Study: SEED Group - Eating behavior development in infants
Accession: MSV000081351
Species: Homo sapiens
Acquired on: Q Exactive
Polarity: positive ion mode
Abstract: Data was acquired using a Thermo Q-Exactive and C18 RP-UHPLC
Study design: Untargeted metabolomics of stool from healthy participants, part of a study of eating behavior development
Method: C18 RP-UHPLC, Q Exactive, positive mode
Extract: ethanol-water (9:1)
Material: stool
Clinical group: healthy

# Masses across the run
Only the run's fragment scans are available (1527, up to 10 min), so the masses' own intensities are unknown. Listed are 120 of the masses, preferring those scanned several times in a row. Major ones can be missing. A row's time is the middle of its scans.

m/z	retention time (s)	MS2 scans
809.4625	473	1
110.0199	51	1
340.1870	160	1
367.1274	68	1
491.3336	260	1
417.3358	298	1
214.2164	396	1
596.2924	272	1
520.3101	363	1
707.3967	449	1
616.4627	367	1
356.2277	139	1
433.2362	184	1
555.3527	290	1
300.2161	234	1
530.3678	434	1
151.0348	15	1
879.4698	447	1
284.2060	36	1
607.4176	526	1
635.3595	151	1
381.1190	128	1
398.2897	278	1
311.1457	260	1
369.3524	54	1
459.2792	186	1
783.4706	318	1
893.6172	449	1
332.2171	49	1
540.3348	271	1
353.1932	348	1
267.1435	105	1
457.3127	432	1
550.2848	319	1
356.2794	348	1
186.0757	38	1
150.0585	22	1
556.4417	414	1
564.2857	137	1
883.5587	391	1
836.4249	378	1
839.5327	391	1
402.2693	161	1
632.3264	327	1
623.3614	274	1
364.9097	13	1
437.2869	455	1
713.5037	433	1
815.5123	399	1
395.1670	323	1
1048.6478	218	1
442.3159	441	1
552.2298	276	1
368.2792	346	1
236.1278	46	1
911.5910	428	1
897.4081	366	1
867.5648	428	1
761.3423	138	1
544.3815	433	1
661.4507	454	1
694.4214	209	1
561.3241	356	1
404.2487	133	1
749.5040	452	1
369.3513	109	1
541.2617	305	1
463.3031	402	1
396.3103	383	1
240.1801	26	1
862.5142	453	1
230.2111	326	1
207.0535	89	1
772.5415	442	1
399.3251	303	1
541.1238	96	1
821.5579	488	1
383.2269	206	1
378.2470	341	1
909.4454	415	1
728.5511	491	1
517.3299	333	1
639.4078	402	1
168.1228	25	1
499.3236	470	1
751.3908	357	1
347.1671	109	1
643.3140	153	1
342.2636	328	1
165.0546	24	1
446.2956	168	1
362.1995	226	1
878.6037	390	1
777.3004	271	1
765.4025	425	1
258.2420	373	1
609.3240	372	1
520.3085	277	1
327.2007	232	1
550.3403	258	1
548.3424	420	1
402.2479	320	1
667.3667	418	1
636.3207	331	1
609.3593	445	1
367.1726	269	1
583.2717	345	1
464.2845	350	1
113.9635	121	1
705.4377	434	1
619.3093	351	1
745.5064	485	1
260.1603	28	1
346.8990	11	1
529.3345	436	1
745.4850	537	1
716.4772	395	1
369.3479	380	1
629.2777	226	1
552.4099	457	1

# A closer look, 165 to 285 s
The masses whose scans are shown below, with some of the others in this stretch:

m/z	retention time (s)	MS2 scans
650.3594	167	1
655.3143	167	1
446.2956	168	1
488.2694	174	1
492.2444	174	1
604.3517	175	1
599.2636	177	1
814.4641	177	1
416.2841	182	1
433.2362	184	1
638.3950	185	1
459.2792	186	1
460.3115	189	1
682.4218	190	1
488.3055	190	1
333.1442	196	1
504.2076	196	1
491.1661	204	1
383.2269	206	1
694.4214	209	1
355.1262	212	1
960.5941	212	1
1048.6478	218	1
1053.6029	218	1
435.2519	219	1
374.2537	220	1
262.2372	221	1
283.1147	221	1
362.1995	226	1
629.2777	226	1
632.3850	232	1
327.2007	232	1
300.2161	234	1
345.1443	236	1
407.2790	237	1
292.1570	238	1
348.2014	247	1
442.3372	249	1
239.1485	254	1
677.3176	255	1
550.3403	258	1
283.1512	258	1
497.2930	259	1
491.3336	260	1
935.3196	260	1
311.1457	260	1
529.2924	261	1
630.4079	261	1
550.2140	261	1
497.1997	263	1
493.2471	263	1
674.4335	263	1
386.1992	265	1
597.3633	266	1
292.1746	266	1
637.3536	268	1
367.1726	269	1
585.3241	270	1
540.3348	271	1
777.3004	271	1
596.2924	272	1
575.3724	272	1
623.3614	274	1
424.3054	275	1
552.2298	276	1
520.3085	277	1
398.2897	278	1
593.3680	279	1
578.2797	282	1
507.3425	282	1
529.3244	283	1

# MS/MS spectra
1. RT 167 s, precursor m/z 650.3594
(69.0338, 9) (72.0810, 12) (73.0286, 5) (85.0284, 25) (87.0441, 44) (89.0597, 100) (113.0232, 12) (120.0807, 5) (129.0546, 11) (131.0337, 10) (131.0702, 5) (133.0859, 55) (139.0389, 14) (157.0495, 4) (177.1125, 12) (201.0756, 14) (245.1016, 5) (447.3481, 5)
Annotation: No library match. Tentative formulas, best first: C27H56NO16+, score 0.23. Small ions: 139.0389 C7H7O3+, 129.0546 C6H9O3+, 120.0807 C8H10N+, 113.0232 C5H5O3+, 89.0597 C4H9O2+, 87.0441 C4H7O2+, 85.0284 C4H5O2+, 72.0810 C4H10N+, 69.0338 C4H5O+.

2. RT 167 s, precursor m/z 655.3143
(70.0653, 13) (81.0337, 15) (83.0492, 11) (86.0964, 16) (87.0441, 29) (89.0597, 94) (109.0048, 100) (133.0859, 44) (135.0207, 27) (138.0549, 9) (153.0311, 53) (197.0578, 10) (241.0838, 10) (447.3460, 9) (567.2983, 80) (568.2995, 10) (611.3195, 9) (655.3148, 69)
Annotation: Tentative composition C37H43N4O7+. This spectrum alone may not be enough to confirm it.
Annotated peaks:
655.3148 C37H43N4O7+ precursor
138.0549 C7H8NO2+
87.0441 C4H7O2+
86.0964 C5H12N+
83.0492 C5H7O+
81.0337 C5H5O+
70.0653 C4H8N+

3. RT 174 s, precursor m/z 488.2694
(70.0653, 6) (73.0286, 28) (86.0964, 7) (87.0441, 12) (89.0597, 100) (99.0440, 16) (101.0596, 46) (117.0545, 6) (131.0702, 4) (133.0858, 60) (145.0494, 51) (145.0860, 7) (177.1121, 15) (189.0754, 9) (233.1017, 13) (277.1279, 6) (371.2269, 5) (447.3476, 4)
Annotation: Ion C20H42NO12+, likely [M+NH4]+ of C20H38O12; structure open.
Annotated peaks:
371.2269 C16H35O9+
233.1017 C10H17O6+
189.0754 C8H13O5+
177.1121 C8H17O4+
145.0860 C7H13O3+
145.0494 C6H9O4+
117.0545 C5H9O3+
101.0596 C5H9O2+
99.0440 C5H7O2+
89.0597 C4H9O2+
87.0441 C4H7O2+
73.0286 C3H5O2+
Chance of each structure for C20H38O12 [M+NH4]+:
O=C(O)CCC(=O)OCCOCCOCCOCCOCCOCCOCCOCCO (in silico): 0.19
none of these: 0.81

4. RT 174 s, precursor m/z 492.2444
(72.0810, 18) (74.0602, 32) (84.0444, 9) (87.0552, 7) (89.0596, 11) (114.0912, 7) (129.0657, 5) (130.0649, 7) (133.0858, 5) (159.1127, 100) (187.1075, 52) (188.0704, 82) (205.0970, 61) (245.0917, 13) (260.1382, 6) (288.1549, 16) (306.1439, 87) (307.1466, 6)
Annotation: Ion C23H34N5O7+, likely [M+H]+ of C23H33N5O7; structure open.
Annotated peaks:
306.1439 C15H20N3O4+
288.1549 C12H22N3O5+
260.1382 C14H18N3O2+
245.0917 C13H13N2O3+
205.0970 C11H13N2O2+
188.0704 C11H10NO2+
187.1075 C8H15N2O3+
159.1127 C7H15N2O2+
130.0649 C9H8N+
129.0657 C5H9N2O2+
114.0912 C6H12NO+
89.0596 C4H9O2+
87.0552 C3H7N2O+
84.0444 C4H6NO+
74.0602 C3H8NO+
72.0810 C4H10N+
Chance of each structure for C23H33N5O7 [M+H]+:
CC(C)C(NC(=O)C(N)CO)C(=O)NC(C(=O)NC(Cc1c[nH]c2ccccc12)C(=O)O)C(C)O (in silico): 0.21
none of these: 0.79

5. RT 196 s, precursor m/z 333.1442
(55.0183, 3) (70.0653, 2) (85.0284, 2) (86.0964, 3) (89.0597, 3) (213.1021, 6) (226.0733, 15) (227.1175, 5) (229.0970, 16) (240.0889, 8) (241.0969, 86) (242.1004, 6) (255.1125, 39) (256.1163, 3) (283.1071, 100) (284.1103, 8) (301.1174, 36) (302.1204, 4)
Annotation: Ion C17H21N2O5+, likely [M+H]+ of C17H20N2O5; structure open.
Annotated peaks:
301.1174 C16H17N2O4+ loss of CH4O
283.1071 C16H15N2O3+
255.1125 C15H15N2O2+ loss of C2H6O3
241.0969 C14H13N2O2+ loss of C3H8O3
229.0970 C13H13N2O2+
227.1175 C14H15N2O+
226.0733 C13H10N2O2+•
213.1021 C13H13N2O+

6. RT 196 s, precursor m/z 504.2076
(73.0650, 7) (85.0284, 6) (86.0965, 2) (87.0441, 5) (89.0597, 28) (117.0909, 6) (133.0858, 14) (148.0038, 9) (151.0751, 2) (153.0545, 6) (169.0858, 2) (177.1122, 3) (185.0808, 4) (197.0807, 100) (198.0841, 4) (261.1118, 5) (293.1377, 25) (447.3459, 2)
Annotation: Ion C22H34NO12+, likely [M+NH4]+ of C22H30O12; structure open.
Annotated peaks:
293.1377 C16H21O5+
261.1118 C15H17O4+
197.0807 C10H13O4+
153.0545 C8H9O3+
117.0909 C6H13O2+
89.0597 C4H9O2+
87.0441 C4H7O2+
85.0284 C4H5O2+
73.0650 C4H9O+

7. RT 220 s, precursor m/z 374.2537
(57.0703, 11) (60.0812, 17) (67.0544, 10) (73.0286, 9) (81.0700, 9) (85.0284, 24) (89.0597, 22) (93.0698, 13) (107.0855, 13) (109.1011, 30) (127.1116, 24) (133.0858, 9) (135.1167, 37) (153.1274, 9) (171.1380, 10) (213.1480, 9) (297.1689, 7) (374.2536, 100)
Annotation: Level 3: CAR 12:1;O2 | C19H35NO6 | [M+H]+.
Annotated peaks:
374.2536 C19H36NO6+ precursor
297.1689 C16H25O5+
213.1480 C12H21O3+
171.1380 C10H19O2+
153.1274 C10H17O+
135.1167 C10H15+
127.1116 C8H15O+
109.1011 C8H13+
107.0855 C8H11+
93.0698 C7H9+
89.0597 C4H9O2+
85.0284 C4H5O2+
81.0700 C6H9+
73.0286 C3H5O2+
67.0544 C5H7+
60.0812 C3H10N+
57.0703 C4H9+

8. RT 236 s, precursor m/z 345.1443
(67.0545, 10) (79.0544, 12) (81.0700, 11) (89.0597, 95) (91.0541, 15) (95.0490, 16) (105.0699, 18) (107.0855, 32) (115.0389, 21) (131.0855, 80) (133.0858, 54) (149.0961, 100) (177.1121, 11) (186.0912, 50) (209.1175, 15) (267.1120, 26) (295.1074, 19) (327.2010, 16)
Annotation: Ion C18H21N2O5+, likely [M+H]+ of C18H20N2O5; structure open.
Annotated peaks:
295.1074 C17H15N2O3+
267.1120 C16H15N2O2+ loss of C2H6O3
209.1175 C12H17O3+
186.0912 C12H12NO+
149.0961 C10H13O+
131.0855 C10H11+
115.0389 C5H7O3+
107.0855 C8H11+
105.0699 C8H9+
95.0490 C6H7O+
91.0541 C7H7+
81.0700 C6H9+
79.0544 C6H7+
67.0545 C5H7+

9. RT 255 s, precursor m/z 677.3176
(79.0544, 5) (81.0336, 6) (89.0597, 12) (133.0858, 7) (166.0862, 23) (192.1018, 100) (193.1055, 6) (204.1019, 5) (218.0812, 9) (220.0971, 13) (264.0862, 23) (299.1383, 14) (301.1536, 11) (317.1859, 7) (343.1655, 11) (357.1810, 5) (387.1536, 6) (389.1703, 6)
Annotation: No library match. Formula: undetermined. Small ions: 89.0597 C4H9O2+, 81.0336 C5H5O+.

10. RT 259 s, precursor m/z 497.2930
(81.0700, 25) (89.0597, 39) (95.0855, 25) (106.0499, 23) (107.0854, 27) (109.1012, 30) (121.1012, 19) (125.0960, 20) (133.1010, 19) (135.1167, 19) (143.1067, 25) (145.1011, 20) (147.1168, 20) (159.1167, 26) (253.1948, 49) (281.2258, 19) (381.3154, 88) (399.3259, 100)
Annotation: The ion is C27H45O6S+. Likely class: Steroids and steroid derivatives.
Annotated peaks:
399.3259 C27H43O2+ loss of H2O4S
281.2258 C21H29+
253.1948 C19H25+
159.1167 C12H15+
147.1168 C11H15+
145.1011 C11H13+
143.1067 C8H15O2+
135.1167 C10H15+
125.0960 C8H13O+
121.1012 C9H13+
109.1012 C8H13+
107.0854 C8H11+
95.0855 C7H11+
81.0700 C6H9+

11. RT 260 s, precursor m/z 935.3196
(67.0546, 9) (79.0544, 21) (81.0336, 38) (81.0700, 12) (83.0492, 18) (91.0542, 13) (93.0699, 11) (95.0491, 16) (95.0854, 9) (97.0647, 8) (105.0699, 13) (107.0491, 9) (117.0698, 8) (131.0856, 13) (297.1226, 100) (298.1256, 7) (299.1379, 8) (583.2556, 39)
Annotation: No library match. Formula: undetermined. Small ions: 131.0856 C10H11+, 117.0698 C9H9+, 107.0491 C7H7O+, 105.0699 C8H9+, 97.0647 C6H9O+, 95.0854 C7H11+, 95.0491 C6H7O+, 93.0699 C7H9+, 91.0542 C7H7+, 83.0492 C5H7O+, 81.0700 C6H9+, 81.0336 C5H5O+, 79.0544 C6H7+, 67.0546 C5H7+.

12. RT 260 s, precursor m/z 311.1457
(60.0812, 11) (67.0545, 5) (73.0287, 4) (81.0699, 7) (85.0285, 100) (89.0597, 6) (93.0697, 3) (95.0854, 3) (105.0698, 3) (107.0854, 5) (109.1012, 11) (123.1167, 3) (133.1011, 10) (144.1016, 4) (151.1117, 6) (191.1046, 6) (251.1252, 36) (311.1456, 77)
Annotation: Ion C14H24NaO6+, likely [M+Na]+ of C14H24O6; structure open.
Annotated peaks:
311.1456 C14H24NaO6+ precursor
251.1252 C12H20NaO4+ loss of C2H4O2
191.1046 C10H16NaO2+
151.1117 C10H15O+
109.1012 C8H13+
107.0854 C8H11+
89.0597 C4H9O2+
85.0285 C4H5O2+
81.0699 C6H9+
73.0287 C3H5O2+
67.0545 C5H7+

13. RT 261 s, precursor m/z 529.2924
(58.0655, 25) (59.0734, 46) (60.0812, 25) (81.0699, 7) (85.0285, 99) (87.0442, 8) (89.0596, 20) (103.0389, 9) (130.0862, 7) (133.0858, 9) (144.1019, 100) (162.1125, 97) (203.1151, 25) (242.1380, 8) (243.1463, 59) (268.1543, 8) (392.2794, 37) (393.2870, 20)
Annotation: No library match. Formula: undetermined. Small ions: 162.1125 C7H16NO3+, 144.1019 C7H14NO2+, 130.0862 C6H12NO2+, 103.0389 C4H7O3+, 89.0596 C4H9O2+, 87.0442 C4H7O2+, 85.0285 C4H5O2+, 81.0699 C6H9+, 60.0812 C3H10N+, 58.0655 C3H8N+.

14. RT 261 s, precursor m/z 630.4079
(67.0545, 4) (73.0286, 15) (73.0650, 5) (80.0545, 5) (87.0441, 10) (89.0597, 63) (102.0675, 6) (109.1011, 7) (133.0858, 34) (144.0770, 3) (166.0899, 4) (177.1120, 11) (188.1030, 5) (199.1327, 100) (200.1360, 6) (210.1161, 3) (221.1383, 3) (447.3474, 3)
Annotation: Tentative composition C29H60NO13+.
Annotated peaks:
199.1327 C11H19O3+
177.1120 C8H17O4+
109.1011 C8H13+
89.0597 C4H9O2+
87.0441 C4H7O2+
73.0650 C4H9O+
73.0286 C3H5O2+
67.0545 C5H7+

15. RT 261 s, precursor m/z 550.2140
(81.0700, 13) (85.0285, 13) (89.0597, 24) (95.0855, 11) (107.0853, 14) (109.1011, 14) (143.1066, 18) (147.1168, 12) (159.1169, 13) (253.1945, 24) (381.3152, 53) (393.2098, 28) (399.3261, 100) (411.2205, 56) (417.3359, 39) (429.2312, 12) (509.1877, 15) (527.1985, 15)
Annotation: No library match. Formula: undetermined. Small ions: 159.1169 C12H15+, 147.1168 C11H15+, 143.1066 C8H15O2+, 109.1011 C8H13+, 107.0853 C8H11+, 95.0855 C7H11+, 89.0597 C4H9O2+, 85.0285 C4H5O2+, 81.0700 C6H9+.

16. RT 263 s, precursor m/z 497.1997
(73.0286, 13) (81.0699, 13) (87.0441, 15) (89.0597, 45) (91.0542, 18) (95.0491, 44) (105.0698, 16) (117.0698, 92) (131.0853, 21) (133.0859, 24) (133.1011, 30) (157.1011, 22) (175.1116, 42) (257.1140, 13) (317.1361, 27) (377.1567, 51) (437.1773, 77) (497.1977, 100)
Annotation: Tentative composition C22H34NaO11+.
Annotated peaks:
497.1977 C22H34NaO11+ precursor
437.1773 C20H30NaO9+ loss of C2H4O2
377.1567 C18H26NaO7+
317.1361 C16H22NaO5+
257.1140 C14H18NaO3+
175.1116 C12H15O+
157.1011 C12H13+
131.0853 C10H11+
117.0698 C9H9+
105.0698 C8H9+
95.0491 C6H7O+
91.0542 C7H7+
89.0597 C4H9O2+
87.0441 C4H7O2+
81.0699 C6H9+
73.0286 C3H5O2+

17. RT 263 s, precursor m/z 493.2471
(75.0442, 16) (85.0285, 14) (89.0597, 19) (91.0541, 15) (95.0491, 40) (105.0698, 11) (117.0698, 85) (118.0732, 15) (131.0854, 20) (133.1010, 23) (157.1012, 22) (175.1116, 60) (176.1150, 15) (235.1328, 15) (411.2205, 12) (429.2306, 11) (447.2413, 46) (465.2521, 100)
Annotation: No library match. Tentative formulas, best first: C32H33N2O3+, score 0.48. Mass differences fit CO to 465.2521, CH2O2 to 447.2413, CH2O2 + H2O to 429.2306. Small ions: 157.1012 C12H13+, 131.0854 C10H11+, 117.0698 C9H9+, 105.0698 C8H9+, 95.0491 C6H7O+, 91.0541 C7H7+, 89.0597 C4H9O2+, 85.0285 C4H5O2+, 75.0442 C3H7O2+.

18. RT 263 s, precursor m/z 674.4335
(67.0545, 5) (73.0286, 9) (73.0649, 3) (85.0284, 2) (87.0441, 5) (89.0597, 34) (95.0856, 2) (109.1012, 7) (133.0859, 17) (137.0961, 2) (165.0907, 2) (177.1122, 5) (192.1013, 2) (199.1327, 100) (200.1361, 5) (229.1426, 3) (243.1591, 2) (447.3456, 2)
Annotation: Ion C31H64NO14+, likely [M+NH4]+ of C31H60O14; structure open.
Annotated peaks:
199.1327 C11H19O3+
177.1122 C8H17O4+
109.1012 C8H13+
89.0597 C4H9O2+
87.0441 C4H7O2+
73.0286 C3H5O2+
67.0545 C5H7+

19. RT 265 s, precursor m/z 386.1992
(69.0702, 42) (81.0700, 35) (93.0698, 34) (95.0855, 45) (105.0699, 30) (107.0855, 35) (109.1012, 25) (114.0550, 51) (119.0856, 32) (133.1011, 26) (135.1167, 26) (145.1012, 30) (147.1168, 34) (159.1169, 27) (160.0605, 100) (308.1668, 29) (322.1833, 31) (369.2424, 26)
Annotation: Tentative composition C19H32NO5S+.
Annotated peaks:
322.1833 C18H28NO2S+ loss of CH2O2 + H2O
308.1668 C17H26NO2S+ loss of C2H6O3
160.0605 C6H10NO4+
159.1169 C12H15+
147.1168 C11H15+
145.1012 C11H13+
135.1167 C10H15+
119.0856 C9H11+
114.0550 C5H8NO2+
109.1012 C8H13+
107.0855 C8H11+
105.0699 C8H9+
95.0855 C7H11+
93.0698 C7H9+
81.0700 C6H9+
69.0702 C5H9+

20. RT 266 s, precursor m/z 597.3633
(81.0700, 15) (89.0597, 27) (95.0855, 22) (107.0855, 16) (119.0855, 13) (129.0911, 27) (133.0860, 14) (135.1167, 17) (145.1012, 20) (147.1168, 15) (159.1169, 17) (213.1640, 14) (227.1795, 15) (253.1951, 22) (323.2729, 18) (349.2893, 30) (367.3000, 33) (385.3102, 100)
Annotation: The ion is C32H53O10+. Likely class: Steroids and steroid derivatives.
Annotated peaks:
385.3102 C26H41O2+
367.3000 C26H39O+
323.2729 C24H35+
253.1951 C19H25+
227.1795 C17H23+
213.1640 C16H21+
159.1169 C12H15+
147.1168 C11H15+
145.1012 C11H13+
135.1167 C10H15+
129.0911 C7H13O2+
119.0855 C9H11+
107.0855 C8H11+
95.0855 C7H11+
89.0597 C4H9O2+
81.0700 C6H9+

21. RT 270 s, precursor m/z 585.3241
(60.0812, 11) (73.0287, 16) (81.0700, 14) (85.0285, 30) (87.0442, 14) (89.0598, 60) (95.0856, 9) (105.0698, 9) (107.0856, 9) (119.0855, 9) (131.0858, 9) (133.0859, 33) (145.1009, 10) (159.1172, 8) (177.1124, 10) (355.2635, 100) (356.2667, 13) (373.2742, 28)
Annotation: Tentative composition C30H49O11+. This ion alone may not settle the call.
Annotated peaks:
373.2742 C24H37O3+
355.2635 C24H35O2+
177.1124 C8H17O4+
159.1172 C12H15+
145.1009 C11H13+
131.0858 C10H11+
119.0855 C9H11+
107.0856 C8H11+
105.0698 C8H9+
95.0856 C7H11+
89.0598 C4H9O2+
87.0442 C4H7O2+
85.0285 C4H5O2+
81.0700 C6H9+
73.0287 C3H5O2+

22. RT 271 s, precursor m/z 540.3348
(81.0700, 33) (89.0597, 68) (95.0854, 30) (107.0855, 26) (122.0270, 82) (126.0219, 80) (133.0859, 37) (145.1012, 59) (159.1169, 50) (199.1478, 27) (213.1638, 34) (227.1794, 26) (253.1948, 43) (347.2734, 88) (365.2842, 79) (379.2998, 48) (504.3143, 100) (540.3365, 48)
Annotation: Tentative composition C29H50NO6S+.
Annotated peaks:
540.3365 C29H50NO6S+ precursor
504.3143 C29H46NO4S+ loss of 2 H2O
379.2998 C27H39O+
365.2842 C26H37O+
347.2734 C26H35+
253.1948 C19H25+
227.1794 C17H23+
213.1638 C16H21+
199.1478 C15H19+
159.1169 C12H15+
145.1012 C11H13+
126.0219 C2H8NO3S+
122.0270 C3H8NO2S+
107.0855 C8H11+
95.0854 C7H11+
81.0700 C6H9+

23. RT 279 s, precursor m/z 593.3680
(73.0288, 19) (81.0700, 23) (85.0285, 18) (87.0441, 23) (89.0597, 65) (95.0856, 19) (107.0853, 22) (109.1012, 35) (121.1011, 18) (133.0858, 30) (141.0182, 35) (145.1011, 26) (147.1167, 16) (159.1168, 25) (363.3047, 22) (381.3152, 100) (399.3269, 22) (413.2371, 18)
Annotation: The ion is C33H53O9+. Likely class: Steroids and steroid derivatives.
Annotated peaks:
399.3269 C27H43O2+
381.3152 C27H41O+
363.3047 C27H39+
159.1168 C12H15+
147.1167 C11H15+
145.1011 C11H13+
141.0182 C6H5O4+
121.1011 C9H13+
109.1012 C8H13+
107.0853 C8H11+
95.0856 C7H11+
87.0441 C4H7O2+
85.0285 C4H5O2+
81.0700 C6H9+
73.0288 C3H5O2+

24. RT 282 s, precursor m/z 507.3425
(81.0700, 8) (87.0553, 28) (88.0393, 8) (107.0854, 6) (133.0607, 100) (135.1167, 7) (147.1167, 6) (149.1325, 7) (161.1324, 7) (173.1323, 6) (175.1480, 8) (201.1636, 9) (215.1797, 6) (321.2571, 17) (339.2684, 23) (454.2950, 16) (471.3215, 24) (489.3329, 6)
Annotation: C28H46N2O6, seen as [M+H]+. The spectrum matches Asn-UDCA, CC(CCC(=O)NC(CC(N)=O)C(=O)O)C1CCC2C3C(O)CC4CC(O)CCC4(C)C3CCC12C (MSI level 2). The isomer Asn-HDCA (CC(CCC(=O)NC(CC(N)=O)C(=O)O)C1CCC2C3CC(O)C4CC(O)CCC4(C)C3CCC12C) fits about as well.
Annotated peaks:
489.3329 C28H45N2O5+ loss of H2O
471.3215 C28H43N2O4+ loss of 2 H2O
454.2950 C28H40NO4+ loss of 2 H2O + NH3
339.2684 C24H35O+
215.1797 C16H23+
201.1636 C15H21+
175.1480 C13H19+
173.1323 C13H17+
161.1324 C12H17+
149.1325 C11H17+
147.1167 C11H15+
135.1167 C10H15+
133.0607 C4H9N2O3+
107.0854 C8H11+
88.0393 C3H6NO2+
87.0553 C3H7N2O+
81.0700 C6H9+

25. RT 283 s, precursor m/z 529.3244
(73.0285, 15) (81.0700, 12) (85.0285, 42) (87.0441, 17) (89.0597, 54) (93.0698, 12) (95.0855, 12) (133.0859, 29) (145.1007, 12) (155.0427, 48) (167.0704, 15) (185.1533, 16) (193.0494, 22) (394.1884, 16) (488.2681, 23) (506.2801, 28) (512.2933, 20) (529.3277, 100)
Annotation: Appears at about the same time as scan 24, and the two masses fit one molecule, C28H46N2O6, as [M+H]+ there and [M+Na]+ here. Without that clue: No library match. Tentative formulas, best first: C30H45N2O6+, score 0.12. Small ions: 145.1007 C11H13+, 95.0855 C7H11+, 93.0698 C7H9+, 89.0597 C4H9O2+, 87.0441 C4H7O2+, 85.0285 C4H5O2+, 81.0700 C6H9+, 73.0285 C3H5O2+.

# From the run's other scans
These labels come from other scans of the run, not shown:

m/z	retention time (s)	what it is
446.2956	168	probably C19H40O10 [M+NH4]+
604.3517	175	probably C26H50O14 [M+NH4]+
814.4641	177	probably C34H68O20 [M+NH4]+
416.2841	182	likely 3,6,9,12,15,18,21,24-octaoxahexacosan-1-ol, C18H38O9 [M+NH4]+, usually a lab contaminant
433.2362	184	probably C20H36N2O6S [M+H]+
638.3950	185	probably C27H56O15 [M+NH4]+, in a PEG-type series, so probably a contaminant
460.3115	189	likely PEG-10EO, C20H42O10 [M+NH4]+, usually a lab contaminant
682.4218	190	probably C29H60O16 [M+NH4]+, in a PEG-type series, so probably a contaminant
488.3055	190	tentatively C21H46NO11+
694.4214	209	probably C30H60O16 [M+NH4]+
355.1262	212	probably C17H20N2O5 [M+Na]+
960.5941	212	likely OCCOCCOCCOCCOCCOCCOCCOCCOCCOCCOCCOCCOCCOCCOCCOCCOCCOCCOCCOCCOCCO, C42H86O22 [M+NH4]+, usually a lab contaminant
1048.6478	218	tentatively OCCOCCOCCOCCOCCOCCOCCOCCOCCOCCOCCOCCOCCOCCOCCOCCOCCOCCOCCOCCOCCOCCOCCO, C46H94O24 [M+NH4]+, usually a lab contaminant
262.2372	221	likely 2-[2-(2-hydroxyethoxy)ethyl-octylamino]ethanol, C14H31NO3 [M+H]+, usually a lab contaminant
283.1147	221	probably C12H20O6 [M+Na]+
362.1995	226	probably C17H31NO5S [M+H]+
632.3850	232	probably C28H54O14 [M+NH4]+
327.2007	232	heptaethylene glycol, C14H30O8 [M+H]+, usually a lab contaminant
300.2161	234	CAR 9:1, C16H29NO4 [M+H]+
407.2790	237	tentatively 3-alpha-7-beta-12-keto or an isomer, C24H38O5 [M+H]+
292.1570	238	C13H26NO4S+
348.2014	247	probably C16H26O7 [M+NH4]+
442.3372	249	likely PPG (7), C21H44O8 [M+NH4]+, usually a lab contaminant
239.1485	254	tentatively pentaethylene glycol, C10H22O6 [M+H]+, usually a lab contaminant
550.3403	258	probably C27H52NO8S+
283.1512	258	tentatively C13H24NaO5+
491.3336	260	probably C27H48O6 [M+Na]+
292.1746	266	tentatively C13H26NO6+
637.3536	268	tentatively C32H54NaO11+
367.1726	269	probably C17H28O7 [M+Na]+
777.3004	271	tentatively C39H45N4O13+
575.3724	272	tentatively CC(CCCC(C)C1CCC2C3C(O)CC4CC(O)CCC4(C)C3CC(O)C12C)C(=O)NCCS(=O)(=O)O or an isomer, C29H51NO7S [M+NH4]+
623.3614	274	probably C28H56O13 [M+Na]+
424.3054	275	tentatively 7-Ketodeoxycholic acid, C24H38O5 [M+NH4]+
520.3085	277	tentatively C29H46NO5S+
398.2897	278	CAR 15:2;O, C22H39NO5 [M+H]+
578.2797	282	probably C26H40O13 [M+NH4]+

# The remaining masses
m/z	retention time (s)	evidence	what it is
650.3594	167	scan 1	unknown
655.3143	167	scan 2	tentatively C37H43N4O7+
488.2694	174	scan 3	probably C20H38O12 [M+NH4]+
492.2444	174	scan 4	probably C23H33N5O7 [M+H]+
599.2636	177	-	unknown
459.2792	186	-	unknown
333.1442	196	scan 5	probably C17H20N2O5 [M+H]+
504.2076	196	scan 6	probably C22H30O12 [M+NH4]+
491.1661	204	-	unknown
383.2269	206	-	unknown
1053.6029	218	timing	probably [M+Na]+ of the molecule that gives 1048.6478 (C46H94O24), usually a lab contaminant
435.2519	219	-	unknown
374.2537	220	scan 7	CAR 12:1;O2, C19H35NO6 [M+H]+
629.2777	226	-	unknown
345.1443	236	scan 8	probably C18H20N2O5 [M+H]+
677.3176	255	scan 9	unknown
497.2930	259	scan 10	C27H45O6S+
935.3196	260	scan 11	unknown
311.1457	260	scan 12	probably C14H24O6 [M+Na]+
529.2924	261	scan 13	unknown
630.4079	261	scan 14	tentatively C29H60NO13+
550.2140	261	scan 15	unknown
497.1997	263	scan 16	tentatively C22H34NaO11+
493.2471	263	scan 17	unknown
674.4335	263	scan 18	probably C31H60O14 [M+NH4]+
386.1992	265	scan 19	tentatively C19H32NO5S+
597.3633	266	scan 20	C32H53O10+
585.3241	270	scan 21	tentatively C30H49O11+
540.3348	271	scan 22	tentatively C29H50NO6S+
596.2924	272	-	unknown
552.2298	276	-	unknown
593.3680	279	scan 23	C33H53O9+
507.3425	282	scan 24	putatively Asn-UDCA or an isomer, C28H46N2O6 [M+H]+
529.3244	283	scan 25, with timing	probably [M+Na]+ of the molecule that gives 507.3425 (putatively Asn-UDCA or an isomer)

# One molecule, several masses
- At 218 s, 2 masses probably come from one molecule, tentatively OCCOCCOCCOCCOCCOCCOCCOCCOCCOCCOCCOCCOCCOCCOCCOCCOCCOCCOCCOCCOCCOCCOCCO (C46H94O24), usually a lab contaminant: 1048.6478 [M+NH4]+ and 1053.6029 [M+Na]+.
- At 282 s, 2 masses probably come from one molecule, putatively Asn-UDCA or an isomer (C28H46N2O6): 507.3425 [M+H]+ and 529.3244 [M+Na]+.